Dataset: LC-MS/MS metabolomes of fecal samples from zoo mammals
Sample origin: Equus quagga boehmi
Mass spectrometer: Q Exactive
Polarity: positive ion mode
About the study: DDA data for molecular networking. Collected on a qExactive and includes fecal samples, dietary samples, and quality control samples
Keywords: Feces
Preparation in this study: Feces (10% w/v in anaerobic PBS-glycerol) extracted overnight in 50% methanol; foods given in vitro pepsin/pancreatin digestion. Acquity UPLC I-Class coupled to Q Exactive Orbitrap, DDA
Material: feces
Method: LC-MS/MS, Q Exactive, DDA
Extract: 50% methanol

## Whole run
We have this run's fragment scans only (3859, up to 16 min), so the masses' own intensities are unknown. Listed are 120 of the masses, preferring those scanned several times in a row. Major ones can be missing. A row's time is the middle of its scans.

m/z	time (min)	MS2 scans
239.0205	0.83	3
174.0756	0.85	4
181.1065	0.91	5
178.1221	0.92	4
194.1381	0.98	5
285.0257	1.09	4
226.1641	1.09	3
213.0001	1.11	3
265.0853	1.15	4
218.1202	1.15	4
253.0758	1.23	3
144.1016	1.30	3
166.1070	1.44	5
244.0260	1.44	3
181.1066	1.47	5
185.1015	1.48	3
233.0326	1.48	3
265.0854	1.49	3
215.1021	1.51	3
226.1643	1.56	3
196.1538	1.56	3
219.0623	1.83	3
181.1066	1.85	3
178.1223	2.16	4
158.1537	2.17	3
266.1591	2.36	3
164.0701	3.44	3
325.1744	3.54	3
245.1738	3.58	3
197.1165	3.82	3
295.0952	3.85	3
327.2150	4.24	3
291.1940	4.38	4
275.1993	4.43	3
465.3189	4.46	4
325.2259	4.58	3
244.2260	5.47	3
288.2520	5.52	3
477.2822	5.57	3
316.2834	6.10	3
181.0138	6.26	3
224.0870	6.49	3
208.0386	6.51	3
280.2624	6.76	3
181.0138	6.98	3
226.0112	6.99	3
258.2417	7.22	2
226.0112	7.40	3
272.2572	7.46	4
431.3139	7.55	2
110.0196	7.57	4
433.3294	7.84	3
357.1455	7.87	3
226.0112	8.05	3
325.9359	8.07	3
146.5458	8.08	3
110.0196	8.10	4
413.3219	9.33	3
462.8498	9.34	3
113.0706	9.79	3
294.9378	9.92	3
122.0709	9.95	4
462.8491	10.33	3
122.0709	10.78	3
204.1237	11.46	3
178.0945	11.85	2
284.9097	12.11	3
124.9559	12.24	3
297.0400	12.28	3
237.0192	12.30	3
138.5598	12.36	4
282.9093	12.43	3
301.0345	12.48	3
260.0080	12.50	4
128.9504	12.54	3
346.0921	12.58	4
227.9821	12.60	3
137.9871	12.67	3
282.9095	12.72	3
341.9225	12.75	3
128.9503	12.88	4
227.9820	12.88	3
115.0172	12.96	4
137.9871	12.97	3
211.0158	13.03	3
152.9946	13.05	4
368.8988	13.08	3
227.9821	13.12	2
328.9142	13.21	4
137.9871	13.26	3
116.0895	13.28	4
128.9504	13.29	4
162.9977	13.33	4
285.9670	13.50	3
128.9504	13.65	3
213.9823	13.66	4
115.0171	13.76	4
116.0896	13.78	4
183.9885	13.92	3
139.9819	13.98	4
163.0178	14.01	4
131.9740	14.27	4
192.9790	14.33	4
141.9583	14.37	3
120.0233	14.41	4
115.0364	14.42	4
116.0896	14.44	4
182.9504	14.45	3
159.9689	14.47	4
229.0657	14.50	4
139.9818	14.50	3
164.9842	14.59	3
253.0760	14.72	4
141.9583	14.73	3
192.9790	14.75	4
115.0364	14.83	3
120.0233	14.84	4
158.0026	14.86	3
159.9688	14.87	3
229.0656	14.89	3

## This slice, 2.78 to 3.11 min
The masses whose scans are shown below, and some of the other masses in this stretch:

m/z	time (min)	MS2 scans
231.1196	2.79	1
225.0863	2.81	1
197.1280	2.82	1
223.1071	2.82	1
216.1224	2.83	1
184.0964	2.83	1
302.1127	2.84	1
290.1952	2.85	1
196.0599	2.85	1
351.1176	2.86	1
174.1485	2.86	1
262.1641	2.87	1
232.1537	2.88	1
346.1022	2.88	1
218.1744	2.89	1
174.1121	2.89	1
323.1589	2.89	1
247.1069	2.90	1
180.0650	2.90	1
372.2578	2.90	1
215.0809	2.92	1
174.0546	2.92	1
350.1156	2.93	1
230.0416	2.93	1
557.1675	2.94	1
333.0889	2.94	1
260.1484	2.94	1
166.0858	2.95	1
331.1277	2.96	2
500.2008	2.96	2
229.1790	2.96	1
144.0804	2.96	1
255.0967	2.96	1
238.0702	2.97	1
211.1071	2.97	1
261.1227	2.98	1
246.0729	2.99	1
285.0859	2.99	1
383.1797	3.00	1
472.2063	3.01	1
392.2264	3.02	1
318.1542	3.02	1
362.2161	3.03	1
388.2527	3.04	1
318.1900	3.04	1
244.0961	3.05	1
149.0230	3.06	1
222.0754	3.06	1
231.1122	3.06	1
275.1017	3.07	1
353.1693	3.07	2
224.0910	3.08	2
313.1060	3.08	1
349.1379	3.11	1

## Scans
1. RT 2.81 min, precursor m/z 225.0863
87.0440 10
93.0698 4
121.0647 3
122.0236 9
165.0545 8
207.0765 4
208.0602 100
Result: Composition C10H13N2O4+; not identified further. (p = 1.00).
Peak assignments:
- m/z 87.0440 C4H7O2+
- m/z 93.0698 C7H9+
- m/z 122.0236 C6H4NO2+
- m/z 165.0545 C9H9O3+ (CH4N2O lost)
- m/z 207.0765 C10H11N2O3+ (H2O lost)
- m/z 208.0602 C10H10NO4+ (NH3 lost)
Possible structures for C10H12N2O4 [M+H]+ (probability):
- 34% 4-[(2-oxo-1H-pyridine-3-carbonyl)amino]butanoic acid, O=C(O)CCCNC(=O)c1ccc[nH]c1=O
- 66% none of these

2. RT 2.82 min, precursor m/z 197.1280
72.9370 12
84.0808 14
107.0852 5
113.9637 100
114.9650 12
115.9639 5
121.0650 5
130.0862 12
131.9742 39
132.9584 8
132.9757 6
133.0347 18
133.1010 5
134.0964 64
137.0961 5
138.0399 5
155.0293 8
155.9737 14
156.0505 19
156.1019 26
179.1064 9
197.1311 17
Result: Tentative composition C10H17N2O2+. Much of the strong signal is not assigned to this ion.

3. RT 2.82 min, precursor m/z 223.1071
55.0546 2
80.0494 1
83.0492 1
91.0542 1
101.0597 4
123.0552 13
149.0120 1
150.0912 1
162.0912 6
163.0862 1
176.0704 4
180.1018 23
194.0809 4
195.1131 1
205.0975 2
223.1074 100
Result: Composition C11H15N2O3+; not identified further. (p = 0.95).
Peak assignments:
- m/z 55.0546 C4H7+
- m/z 80.0494 C5H6N+
- m/z 83.0492 C5H7O+
- m/z 91.0542 C7H7+
- m/z 101.0597 C5H9O2+
- m/z 123.0552 C6H7N2O+
- m/z 150.0912 C9H12NO+ (C2H3NO2 lost)
- m/z 162.0912 C10H12NO+ (CH3NO2 lost)
- m/z 176.0704 C10H10NO2+ (CH5NO lost)
- m/z 180.1018 C10H14NO2+ (HNCO lost)
- m/z 194.0809 C10H12NO3+ (CH3N lost)
- m/z 195.1131 C10H15N2O2+ (CO lost)
- m/z 205.0975 C11H13N2O2+ (H2O lost)
- m/z 223.1074 C11H15N2O3+ precursor

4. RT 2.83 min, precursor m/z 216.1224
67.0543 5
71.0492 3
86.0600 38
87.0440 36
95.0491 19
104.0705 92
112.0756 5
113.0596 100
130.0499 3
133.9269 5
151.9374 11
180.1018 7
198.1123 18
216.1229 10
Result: Composition C10H18NO4+; not identified further. (p = 1.00).
Peak assignments:
- m/z 67.0543 C5H7+
- m/z 86.0600 C4H8NO+
- m/z 87.0440 C4H7O2+
- m/z 95.0491 C6H7O+
- m/z 104.0705 C4H10NO2+
- m/z 112.0756 C6H10NO+
- m/z 113.0596 C6H9O2+
- m/z 180.1018 C10H14NO2+ (2 H2O lost)
- m/z 198.1123 C10H16NO3+ (H2O lost)
- m/z 216.1229 C10H18NO4+ precursor
Possible structures (probability):
- 8% Fuscoatramide, CC(=CC(=O)NCCCC(=O)O)CCO as [M+H]+
- 6% Hopantenic acid, CC(C)(CO)C(O)C(=O)NCCCC(=O)O as [M+H-H2O]+
- 86% none of these

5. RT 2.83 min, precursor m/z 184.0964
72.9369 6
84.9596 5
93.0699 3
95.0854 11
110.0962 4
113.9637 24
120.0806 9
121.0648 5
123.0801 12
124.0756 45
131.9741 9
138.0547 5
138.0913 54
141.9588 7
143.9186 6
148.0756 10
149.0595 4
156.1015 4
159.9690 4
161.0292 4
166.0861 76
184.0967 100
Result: Ion C9H14NO3+, likely [M+H]+ of C9H13NO3; structure open. (p = 0.87).
Peak assignments:
- m/z 93.0699 C7H9+ (C2H5NO3 lost)
- m/z 95.0854 C7H11+ (C2H3NO3 lost)
- m/z 110.0962 C7H12N+ (C2H2O3 lost)
- m/z 120.0806 C8H10N+ (CH2O2 + H2O lost)
- m/z 121.0648 C8H9O+ (CH5NO2 lost)
- m/z 123.0801 C8H11O+ (CH3NO2 lost)
- m/z 124.0756 C7H10NO+ (C2H4O2 lost)
- m/z 138.0547 C7H8NO2+ (C2H6O lost)
- m/z 138.0913 C8H12NO+ (CH2O2 lost)
- m/z 148.0756 C9H10NO+ (2 H2O lost)
- m/z 149.0595 C9H9O2+ (H2O + NH3 lost)
- m/z 156.1015 C8H14NO2+ (CO lost)
- m/z 166.0861 C9H12NO2+ (H2O lost)
- m/z 184.0967 C9H14NO3+ precursor

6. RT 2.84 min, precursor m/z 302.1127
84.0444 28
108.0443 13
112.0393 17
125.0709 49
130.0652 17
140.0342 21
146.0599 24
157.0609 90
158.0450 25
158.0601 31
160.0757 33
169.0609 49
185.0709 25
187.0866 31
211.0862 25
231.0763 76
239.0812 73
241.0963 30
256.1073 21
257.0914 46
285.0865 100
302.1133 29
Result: Composition C15H16N3O4+; not identified further. (p = 0.99).
Peak assignments:
- m/z 84.0444 C4H6NO+
- m/z 108.0443 C6H6NO+
- m/z 112.0393 C5H6NO2+
- m/z 125.0709 C6H9N2O+
- m/z 130.0652 C9H8N+
- m/z 140.0342 C6H6NO3+
- m/z 146.0599 C9H8NO+
- m/z 157.0609 C6H9N2O3+
- m/z 158.0450 C6H8NO4+
- m/z 158.0601 C10H8NO+
- m/z 160.0757 C10H10NO+
- m/z 169.0609 C7H9N2O3+
- m/z 185.0709 C11H9N2O+
- m/z 187.0866 C11H11N2O+
- m/z 211.0862 C13H11N2O+ (C2H5NO3 lost)
- m/z 231.0763 C12H11N2O3+ (C3H5NO lost)
- m/z 239.0812 C14H11N2O2+ (CH5NO2 lost)
- m/z 241.0963 C14H13N2O2+ (CH3NO2 lost)
- m/z 256.1073 C14H14N3O2+ (CH2O2 lost)
- m/z 257.0914 C14H13N2O3+ (CH3NO lost)
- m/z 285.0865 C15H13N2O4+ (NH3 lost)
- m/z 302.1133 C15H16N3O4+ precursor

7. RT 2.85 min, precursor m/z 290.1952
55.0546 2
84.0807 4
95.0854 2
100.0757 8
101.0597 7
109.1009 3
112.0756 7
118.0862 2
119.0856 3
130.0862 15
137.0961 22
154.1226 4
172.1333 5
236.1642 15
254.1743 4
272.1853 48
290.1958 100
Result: Ion C14H28NO5+, likely [M+H]+ of C14H27NO5; structure open. (p = 0.99).
Peak assignments:
- m/z 55.0546 C4H7+
- m/z 84.0807 C5H10N+
- m/z 100.0757 C5H10NO+
- m/z 101.0597 C5H9O2+
- m/z 109.1009 C8H13+
- m/z 112.0756 C6H10NO+
- m/z 118.0862 C5H12NO2+
- m/z 119.0856 C9H11+
- m/z 130.0862 C6H12NO2+
- m/z 137.0961 C9H13O+
- m/z 154.1226 C9H16NO+
- m/z 172.1333 C9H18NO2+
- m/z 236.1642 C14H22NO2+ (3 H2O lost)
- m/z 254.1743 C14H24NO3+ (2 H2O lost)
- m/z 272.1853 C14H26NO4+ (H2O lost)
- m/z 290.1958 C14H28NO5+ precursor

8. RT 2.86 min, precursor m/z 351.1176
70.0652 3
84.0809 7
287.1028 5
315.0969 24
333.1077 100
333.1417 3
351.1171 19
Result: Composition C16H19N2O7+; not identified further. (p = 0.99).
Peak assignments:
- m/z 84.0809 C5H10N+
- m/z 287.1028 C15H15N2O4+ (CH2O2 + H2O lost)
- m/z 315.0969 C16H15N2O5+ (2 H2O lost)
- m/z 333.1077 C16H17N2O6+ (H2O lost)
- m/z 351.1171 C16H19N2O7+ precursor

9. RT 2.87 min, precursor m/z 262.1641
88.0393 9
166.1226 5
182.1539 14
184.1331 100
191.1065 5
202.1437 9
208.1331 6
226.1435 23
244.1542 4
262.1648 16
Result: Composition C12H24NO5+; not identified further. (p = 1.00).
Peak assignments:
- m/z 88.0393 C3H6NO2+
- m/z 166.1226 C10H16NO+
- m/z 182.1539 C11H20NO+ (CH4O4 lost)
- m/z 184.1331 C10H18NO2+ (C2H6O3 lost)
- m/z 191.1065 C12H15O2+
- m/z 202.1437 C10H20NO3+ (C2H4O2 lost)
- m/z 208.1331 C12H18NO2+ (3 H2O lost)
- m/z 226.1435 C12H20NO3+ (2 H2O lost)
- m/z 262.1648 C12H24NO5+ precursor

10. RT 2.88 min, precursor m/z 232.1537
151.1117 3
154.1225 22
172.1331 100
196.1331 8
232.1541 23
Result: Composition C11H22NO4+; not identified further. (p = 1.00).
Peak assignments:
- m/z 154.1225 C9H16NO+ (C2H6O3 lost)
- m/z 172.1331 C9H18NO2+ (C2H4O2 lost)
- m/z 196.1331 C11H18NO2+ (2 H2O lost)
- m/z 232.1541 C11H22NO4+ precursor

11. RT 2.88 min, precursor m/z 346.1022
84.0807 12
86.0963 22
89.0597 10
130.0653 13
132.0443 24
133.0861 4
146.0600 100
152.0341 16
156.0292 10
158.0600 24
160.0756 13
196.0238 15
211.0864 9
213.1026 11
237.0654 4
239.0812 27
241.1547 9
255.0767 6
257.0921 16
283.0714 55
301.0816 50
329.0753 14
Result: Composition C16H16N3O6+; not identified further. (p = 0.99).
Peak assignments:
- m/z 84.0807 C5H10N+
- m/z 89.0597 C4H9O2+
- m/z 130.0653 C9H8N+
- m/z 132.0443 C8H6NO+
- m/z 146.0600 C9H8NO+
- m/z 152.0341 C7H6NO3+
- m/z 156.0292 C6H6NO4+
- m/z 158.0600 C10H8NO+
- m/z 160.0756 C10H10NO+
- m/z 196.0238 C8H6NO5+
- m/z 211.0864 C13H11N2O+
- m/z 213.1026 C13H13N2O+
- m/z 239.0812 C14H11N2O2+
- m/z 255.0767 C14H11N2O3+ (C2H5NO3 lost)
- m/z 257.0921 C14H13N2O3+ (C2H3NO3 lost)
- m/z 283.0714 C15H11N2O4+ (CH5NO2 lost)
- m/z 301.0816 C15H13N2O5+ (CH3NO lost)
- m/z 329.0753 C16H13N2O6+ (NH3 lost)

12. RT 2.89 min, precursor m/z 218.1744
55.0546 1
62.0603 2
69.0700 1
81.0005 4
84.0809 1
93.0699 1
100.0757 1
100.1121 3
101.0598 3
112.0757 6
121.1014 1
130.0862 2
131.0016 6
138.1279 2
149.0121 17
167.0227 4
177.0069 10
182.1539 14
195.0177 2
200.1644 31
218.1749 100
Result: Ion C11H24NO3+, likely [M+H]+ of C11H23NO3; structure open. (p = 0.95).
Peak assignments:
- m/z 62.0603 C2H8NO+
- m/z 84.0809 C5H10N+
- m/z 93.0699 C7H9+
- m/z 100.1121 C6H14N+
- m/z 101.0598 C5H9O2+
- m/z 112.0757 C6H10NO+
- m/z 130.0862 C6H12NO2+ (C5H12O lost)
- m/z 138.1279 C9H16N+
- m/z 182.1539 C11H20NO+ (2 H2O lost)
- m/z 200.1644 C11H22NO2+ (H2O lost)
- m/z 218.1749 C11H24NO3+ precursor
Possible structures for C11H23NO3 [M+H]+ (probability):
- 51% 9-(2-hydroxyethylamino)nonanoic acid, O=C(O)CCCCCCCCNCCO
- 3% 8-(3-hydroxypropylamino)octanoic acid, O=C(O)CCCCCCCNCCCO
- 3% 11-(hydroxyamino)undecanoic acid, O=C(O)CCCCCCCCCCNO
- 43% none of these

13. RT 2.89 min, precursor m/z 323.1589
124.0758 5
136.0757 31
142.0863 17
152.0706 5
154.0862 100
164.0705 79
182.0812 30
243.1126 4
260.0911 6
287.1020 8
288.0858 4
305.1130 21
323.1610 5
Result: Composition C16H23N2O5+; not identified further. (p = 0.95).
Peak assignments:
- m/z 124.0758 C7H10NO+
- m/z 136.0757 C8H10NO+
- m/z 142.0863 C7H12NO2+
- m/z 152.0706 C8H10NO2+
- m/z 154.0862 C8H12NO2+
- m/z 164.0705 C9H10NO2+
- m/z 182.0812 C9H12NO3+
- m/z 260.0911 C14H14NO4+
- m/z 323.1610 C16H23N2O5+ precursor

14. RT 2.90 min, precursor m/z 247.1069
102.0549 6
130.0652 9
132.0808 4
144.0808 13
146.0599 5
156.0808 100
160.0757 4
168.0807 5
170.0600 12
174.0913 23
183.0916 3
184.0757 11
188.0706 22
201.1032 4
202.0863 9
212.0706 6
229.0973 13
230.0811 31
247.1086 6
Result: Ion C13H15N2O3+, likely [M+H]+ of C13H14N2O3; structure open. (p = 0.94).
Peak assignments:
- m/z 102.0549 C4H8NO2+
- m/z 130.0652 C9H8N+
- m/z 132.0808 C9H10N+
- m/z 144.0808 C10H10N+
- m/z 146.0599 C9H8NO+
- m/z 156.0808 C11H10N+ (C2H5NO3 lost)
- m/z 160.0757 C10H10NO+ (C3H5NO2 lost)
- m/z 168.0807 C12H10N+ (CH5NO3 lost)
- m/z 170.0600 C11H8NO+ (C2H7NO2 lost)
- m/z 174.0913 C11H12NO+ (C2H3NO2 lost)
- m/z 184.0757 C12H10NO+ (CH5NO2 lost)
- m/z 188.0706 C11H10NO2+ (C2H5NO lost)
- m/z 202.0863 C12H12NO2+ (CH3NO lost)
- m/z 212.0706 C13H10NO2+ (H2O + NH3 lost)
- m/z 229.0973 C13H13N2O2+ (H2O lost)
- m/z 230.0811 C13H12NO3+ (NH3 lost)
- m/z 247.1086 C13H15N2O3+ precursor
Possible structures for C13H14N2O3 [M+H]+ (probability):
- 43% O=C(O)C1Cc2c([nH]c3ccccc23)C(CO)N1
- 4% 2-amino-5-(1H-indol-3-yl)-4-oxopentanoic acid, NC(CC(=O)Cc1c[nH]c2ccccc12)C(=O)O
- 53% none of these

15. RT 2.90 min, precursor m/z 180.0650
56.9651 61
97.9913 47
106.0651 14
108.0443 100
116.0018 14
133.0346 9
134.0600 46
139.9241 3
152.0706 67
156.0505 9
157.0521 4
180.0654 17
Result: Composition C9H10NO3+; not identified further. (p = 0.93).
Peak assignments:
- m/z 106.0651 C7H8N+ (C2H2O3 lost)
- m/z 108.0443 C6H6NO+ (C3H4O2 lost)
- m/z 134.0600 C8H8NO+ (CH2O2 lost)
- m/z 152.0706 C8H10NO2+ (CO lost)
- m/z 180.0654 C9H10NO3+ precursor

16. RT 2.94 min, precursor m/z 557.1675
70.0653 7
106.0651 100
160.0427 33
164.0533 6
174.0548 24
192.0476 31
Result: Low-mass fragments fit 106.0651 C7H8N+, 70.0653 C4H8N+. Formula: undetermined. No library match.

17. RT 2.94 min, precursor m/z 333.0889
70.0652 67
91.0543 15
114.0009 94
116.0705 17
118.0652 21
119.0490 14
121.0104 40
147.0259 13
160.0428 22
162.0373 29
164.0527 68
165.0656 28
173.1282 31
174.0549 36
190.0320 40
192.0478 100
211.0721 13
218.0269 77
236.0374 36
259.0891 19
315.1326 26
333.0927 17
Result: Ion C16H17N2O4S+, likely [M+H]+ of C16H16N2O4S; structure open. (p = 0.76).
Peak assignments:
- m/z 70.0652 C4H8N+
- m/z 91.0543 C7H7+
- m/z 114.0009 C4H4NOS+
- m/z 116.0705 C5H10NO2+
- m/z 118.0652 C8H8N+
- m/z 119.0490 C8H7O+
- m/z 121.0104 C7H5S+
- m/z 147.0259 C9H7S+
- m/z 160.0428 C6H10NO2S+
- m/z 162.0373 C9H8NS+
- m/z 164.0527 C9H10NS+
- m/z 165.0656 C8H9N2O2+
- m/z 174.0549 C10H8NO2+
- m/z 190.0320 C10H8NOS+
- m/z 192.0478 C10H10NOS+
- m/z 211.0721 C9H11N2O4+
- m/z 218.0269 C11H8NO2S+
- m/z 236.0374 C11H10NO3S+ (C5H7NO lost)
- m/z 259.0891 C14H15N2OS+ (C2H2O3 lost)
- m/z 333.0927 C16H17N2O4S+ precursor
Possible structures for C16H18N2O5S [M+H-H2O]+ (probability):
- 11% CC1(C)SC2C(NC(=O)C(O)c3ccccc3)C(=O)N2C1C(=O)O
- 89% none of these

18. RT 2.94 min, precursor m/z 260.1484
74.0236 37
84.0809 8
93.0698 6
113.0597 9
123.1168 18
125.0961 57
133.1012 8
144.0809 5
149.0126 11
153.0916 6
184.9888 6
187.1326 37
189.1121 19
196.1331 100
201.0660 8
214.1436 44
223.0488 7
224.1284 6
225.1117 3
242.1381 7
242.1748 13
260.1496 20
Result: Ion C12H22NO5+, likely [M+H]+ of C12H21NO5; structure open. (p = 0.94).
Peak assignments:
- m/z 74.0236 C2H4NO2+
- m/z 84.0809 C5H10N+
- m/z 93.0698 C7H9+
- m/z 113.0597 C6H9O2+
- m/z 123.1168 C9H15+
- m/z 125.0961 C8H13O+
- m/z 133.1012 C10H13+
- m/z 144.0809 C10H10N+
- m/z 153.0916 C9H13O2+
- m/z 187.1326 C10H19O3+ (C2H3NO2 lost)
- m/z 189.1121 C9H17O4+ (C3H5NO lost)
- m/z 196.1331 C11H18NO2+ (CH2O2 + H2O lost)
- m/z 214.1436 C11H20NO3+ (CH2O2 lost)
- m/z 224.1284 C12H18NO3+ (2 H2O lost)
- m/z 242.1381 C12H20NO4+ (H2O lost)
- m/z 260.1496 C12H22NO5+ precursor

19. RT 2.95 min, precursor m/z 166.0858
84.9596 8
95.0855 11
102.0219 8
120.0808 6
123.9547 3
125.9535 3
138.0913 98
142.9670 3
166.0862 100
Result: Composition C9H12NO2+; not identified further. (p = 1.00).
Peak assignments:
- m/z 95.0855 C7H11+ (C2HNO2 lost)
- m/z 120.0808 C8H10N+ (CH2O2 lost)
- m/z 138.0913 C8H12NO+ (CO lost)
- m/z 166.0862 C9H12NO2+ precursor

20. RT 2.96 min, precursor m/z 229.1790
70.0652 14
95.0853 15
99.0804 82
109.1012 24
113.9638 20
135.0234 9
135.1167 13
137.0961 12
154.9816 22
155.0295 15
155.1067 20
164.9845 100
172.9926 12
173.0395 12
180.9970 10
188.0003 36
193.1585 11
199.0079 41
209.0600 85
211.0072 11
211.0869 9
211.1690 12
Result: Losses from the precursor: H2O to 211.1690, 2 H2O to 193.1585. Low-mass fragments fit 155.1067 C9H15O2+, 109.1012 C8H13+, 99.0804 C6H11O+, 95.0853 C7H11+. Formula: undetermined. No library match.

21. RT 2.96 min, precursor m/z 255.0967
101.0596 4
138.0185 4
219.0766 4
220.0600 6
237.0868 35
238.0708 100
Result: Composition C11H15N2O5+; not identified further. (p = 1.00).
Peak assignments:
- m/z 101.0596 C5H9O2+
- m/z 138.0185 C6H4NO3+
- m/z 219.0766 C11H11N2O3+ (2 H2O lost)
- m/z 220.0600 C11H10NO4+ (H2O + NH3 lost)
- m/z 237.0868 C11H13N2O4+ (H2O lost)
- m/z 238.0708 C11H12NO5+ (NH3 lost)

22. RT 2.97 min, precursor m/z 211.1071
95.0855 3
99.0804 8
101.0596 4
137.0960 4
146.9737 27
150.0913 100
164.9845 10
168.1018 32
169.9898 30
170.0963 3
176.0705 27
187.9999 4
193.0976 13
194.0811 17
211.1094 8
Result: Ion C10H15N2O3+, likely [M+H]+ of C10H14N2O3; structure open. (p = 0.96).
Peak assignments:
- m/z 99.0804 C6H11O+
- m/z 101.0596 C5H9O2+
- m/z 150.0913 C9H12NO+ (CH3NO2 lost)
- m/z 168.1018 C9H14NO2+ (HNCO lost)
- m/z 176.0705 C10H10NO2+ (H2O + NH3 lost)
- m/z 193.0976 C10H13N2O2+ (H2O lost)
- m/z 194.0811 C10H12NO3+ (NH3 lost)
- m/z 211.1094 C10H15N2O3+ precursor

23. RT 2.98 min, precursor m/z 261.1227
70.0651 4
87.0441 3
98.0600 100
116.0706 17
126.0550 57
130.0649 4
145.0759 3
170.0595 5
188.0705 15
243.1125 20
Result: Ion C14H17N2O3+, likely [M+H]+ of C14H16N2O3; structure open. (p = 0.85).
Peak assignments:
- m/z 98.0600 C5H8NO+
- m/z 116.0706 C5H10NO2+
- m/z 126.0550 C6H8NO2+
- m/z 170.0595 C11H8NO+ (C3H9NO2 lost)
- m/z 188.0705 C11H10NO2+ (C3H7NO lost)
- m/z 243.1125 C14H15N2O2+ (H2O lost)
Possible structures for C14H16N2O3 [M+H]+ (probability):
- 13% O=C(O)CCCNCC(=O)c1c[nH]c2ccccc12 (in silico)
- 7% N-(4-acetylphenyl)-2-(2-oxopyrrolidin-1-yl)acetamide, CC(=O)c1ccc(NC(=O)CN2CCCC2=O)cc1
- 80% none of these

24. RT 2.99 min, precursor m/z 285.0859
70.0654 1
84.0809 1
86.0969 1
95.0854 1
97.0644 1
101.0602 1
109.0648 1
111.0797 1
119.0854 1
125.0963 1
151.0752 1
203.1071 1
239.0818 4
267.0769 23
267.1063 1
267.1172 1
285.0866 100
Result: Ion C15H13N2O4+, likely [M+H]+ of C15H12N2O4; structure open. A better scan would help confirm this. (p = 0.77).
Peak assignments:
- m/z 109.0648 C7H9O+
- m/z 239.0818 C14H11N2O2+ (CH2O2 lost)
- m/z 267.0769 C15H11N2O3+ (H2O lost)
- m/z 285.0866 C15H13N2O4+ precursor
Possible structures for C15H12N2O4 [M+H]+ (probability):
- 10% Griseoluteic acid, COc1ccc(CO)c2nc3cccc(C(=O)O)c3nc12
- 90% none of these

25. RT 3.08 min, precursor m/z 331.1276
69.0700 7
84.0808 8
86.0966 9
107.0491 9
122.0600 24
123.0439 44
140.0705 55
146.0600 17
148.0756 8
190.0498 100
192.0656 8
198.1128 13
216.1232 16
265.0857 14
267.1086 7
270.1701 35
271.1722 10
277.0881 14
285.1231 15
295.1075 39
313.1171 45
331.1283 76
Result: Tentative composition C17H19N2O5+. (p = 0.84).
Peak assignments:
- m/z 69.0700 C5H9+
- m/z 84.0808 C5H10N+
- m/z 86.0966 C5H12N+
- m/z 107.0491 C7H7O+
- m/z 122.0600 C7H8NO+
- m/z 123.0439 C7H7O2+
- m/z 140.0705 C7H10NO2+
- m/z 146.0600 C9H8NO+
- m/z 148.0756 C9H10NO+
- m/z 190.0498 C10H8NO3+
- m/z 192.0656 C10H10NO3+
- m/z 285.1231 C16H17N2O3+ (CH2O2 lost)
- m/z 295.1075 C17H15N2O3+ (2 H2O lost)
- m/z 313.1171 C17H17N2O4+ (H2O lost)
- m/z 331.1283 C17H19N2O5+ precursor

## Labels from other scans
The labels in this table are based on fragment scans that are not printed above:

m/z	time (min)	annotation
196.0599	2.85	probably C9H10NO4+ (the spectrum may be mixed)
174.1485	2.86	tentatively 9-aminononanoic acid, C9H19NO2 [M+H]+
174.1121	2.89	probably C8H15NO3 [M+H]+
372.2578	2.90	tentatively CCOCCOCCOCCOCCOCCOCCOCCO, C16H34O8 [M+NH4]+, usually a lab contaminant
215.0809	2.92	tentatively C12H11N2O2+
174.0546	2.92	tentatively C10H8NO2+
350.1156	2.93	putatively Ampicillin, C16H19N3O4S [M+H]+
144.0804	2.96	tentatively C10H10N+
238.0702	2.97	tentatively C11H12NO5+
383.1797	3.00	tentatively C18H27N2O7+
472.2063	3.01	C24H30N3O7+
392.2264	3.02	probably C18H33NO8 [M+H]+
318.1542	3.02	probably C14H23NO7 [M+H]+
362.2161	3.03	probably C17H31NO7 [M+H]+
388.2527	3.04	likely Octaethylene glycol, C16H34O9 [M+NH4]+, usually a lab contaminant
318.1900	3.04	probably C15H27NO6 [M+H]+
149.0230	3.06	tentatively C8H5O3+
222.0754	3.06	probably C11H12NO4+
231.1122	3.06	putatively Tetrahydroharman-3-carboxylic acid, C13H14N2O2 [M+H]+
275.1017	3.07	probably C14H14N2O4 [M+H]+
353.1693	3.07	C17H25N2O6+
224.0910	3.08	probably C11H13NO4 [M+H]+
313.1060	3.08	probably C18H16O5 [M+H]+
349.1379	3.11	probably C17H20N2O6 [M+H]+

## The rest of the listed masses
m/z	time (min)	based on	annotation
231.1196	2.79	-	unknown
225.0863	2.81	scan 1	C10H13N2O4+
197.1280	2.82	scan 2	tentatively C10H17N2O2+ (the spectrum may be mixed)
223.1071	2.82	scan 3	C11H15N2O3+
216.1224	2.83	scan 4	C10H18NO4+
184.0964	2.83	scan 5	probably C9H13NO3 [M+H]+
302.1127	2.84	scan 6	C15H16N3O4+
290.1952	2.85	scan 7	probably C14H27NO5 [M+H]+
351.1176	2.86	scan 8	C16H19N2O7+
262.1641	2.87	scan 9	C12H24NO5+
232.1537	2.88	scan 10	C11H22NO4+
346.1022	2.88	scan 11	C16H16N3O6+
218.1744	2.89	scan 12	probably C11H23NO3 [M+H]+
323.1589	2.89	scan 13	C16H23N2O5+
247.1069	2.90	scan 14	probably C13H14N2O3 [M+H]+
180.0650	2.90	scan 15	C9H10NO3+
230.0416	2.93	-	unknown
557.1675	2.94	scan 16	unknown
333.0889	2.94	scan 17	probably C16H16N2O4S [M+H]+
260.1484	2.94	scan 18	probably C12H21NO5 [M+H]+
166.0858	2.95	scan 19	C9H12NO2+
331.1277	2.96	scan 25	tentatively C17H19N2O5+
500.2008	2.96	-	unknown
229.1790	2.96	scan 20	unknown
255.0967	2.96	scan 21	C11H15N2O5+
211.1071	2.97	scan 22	probably C10H14N2O3 [M+H]+
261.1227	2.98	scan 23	probably C14H16N2O3 [M+H]+
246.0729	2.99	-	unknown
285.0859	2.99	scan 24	probably C15H12N2O4 [M+H]+
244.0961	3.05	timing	probably [M+H-NH3]+ of the molecule that gives 261.1227 (C14H16N2O3)

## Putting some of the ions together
- At 2.98 min, 2 masses probably come from one molecule, C14H16N2O3: 261.1227 [M+H]+ and 244.0961 [M+H-NH3]+.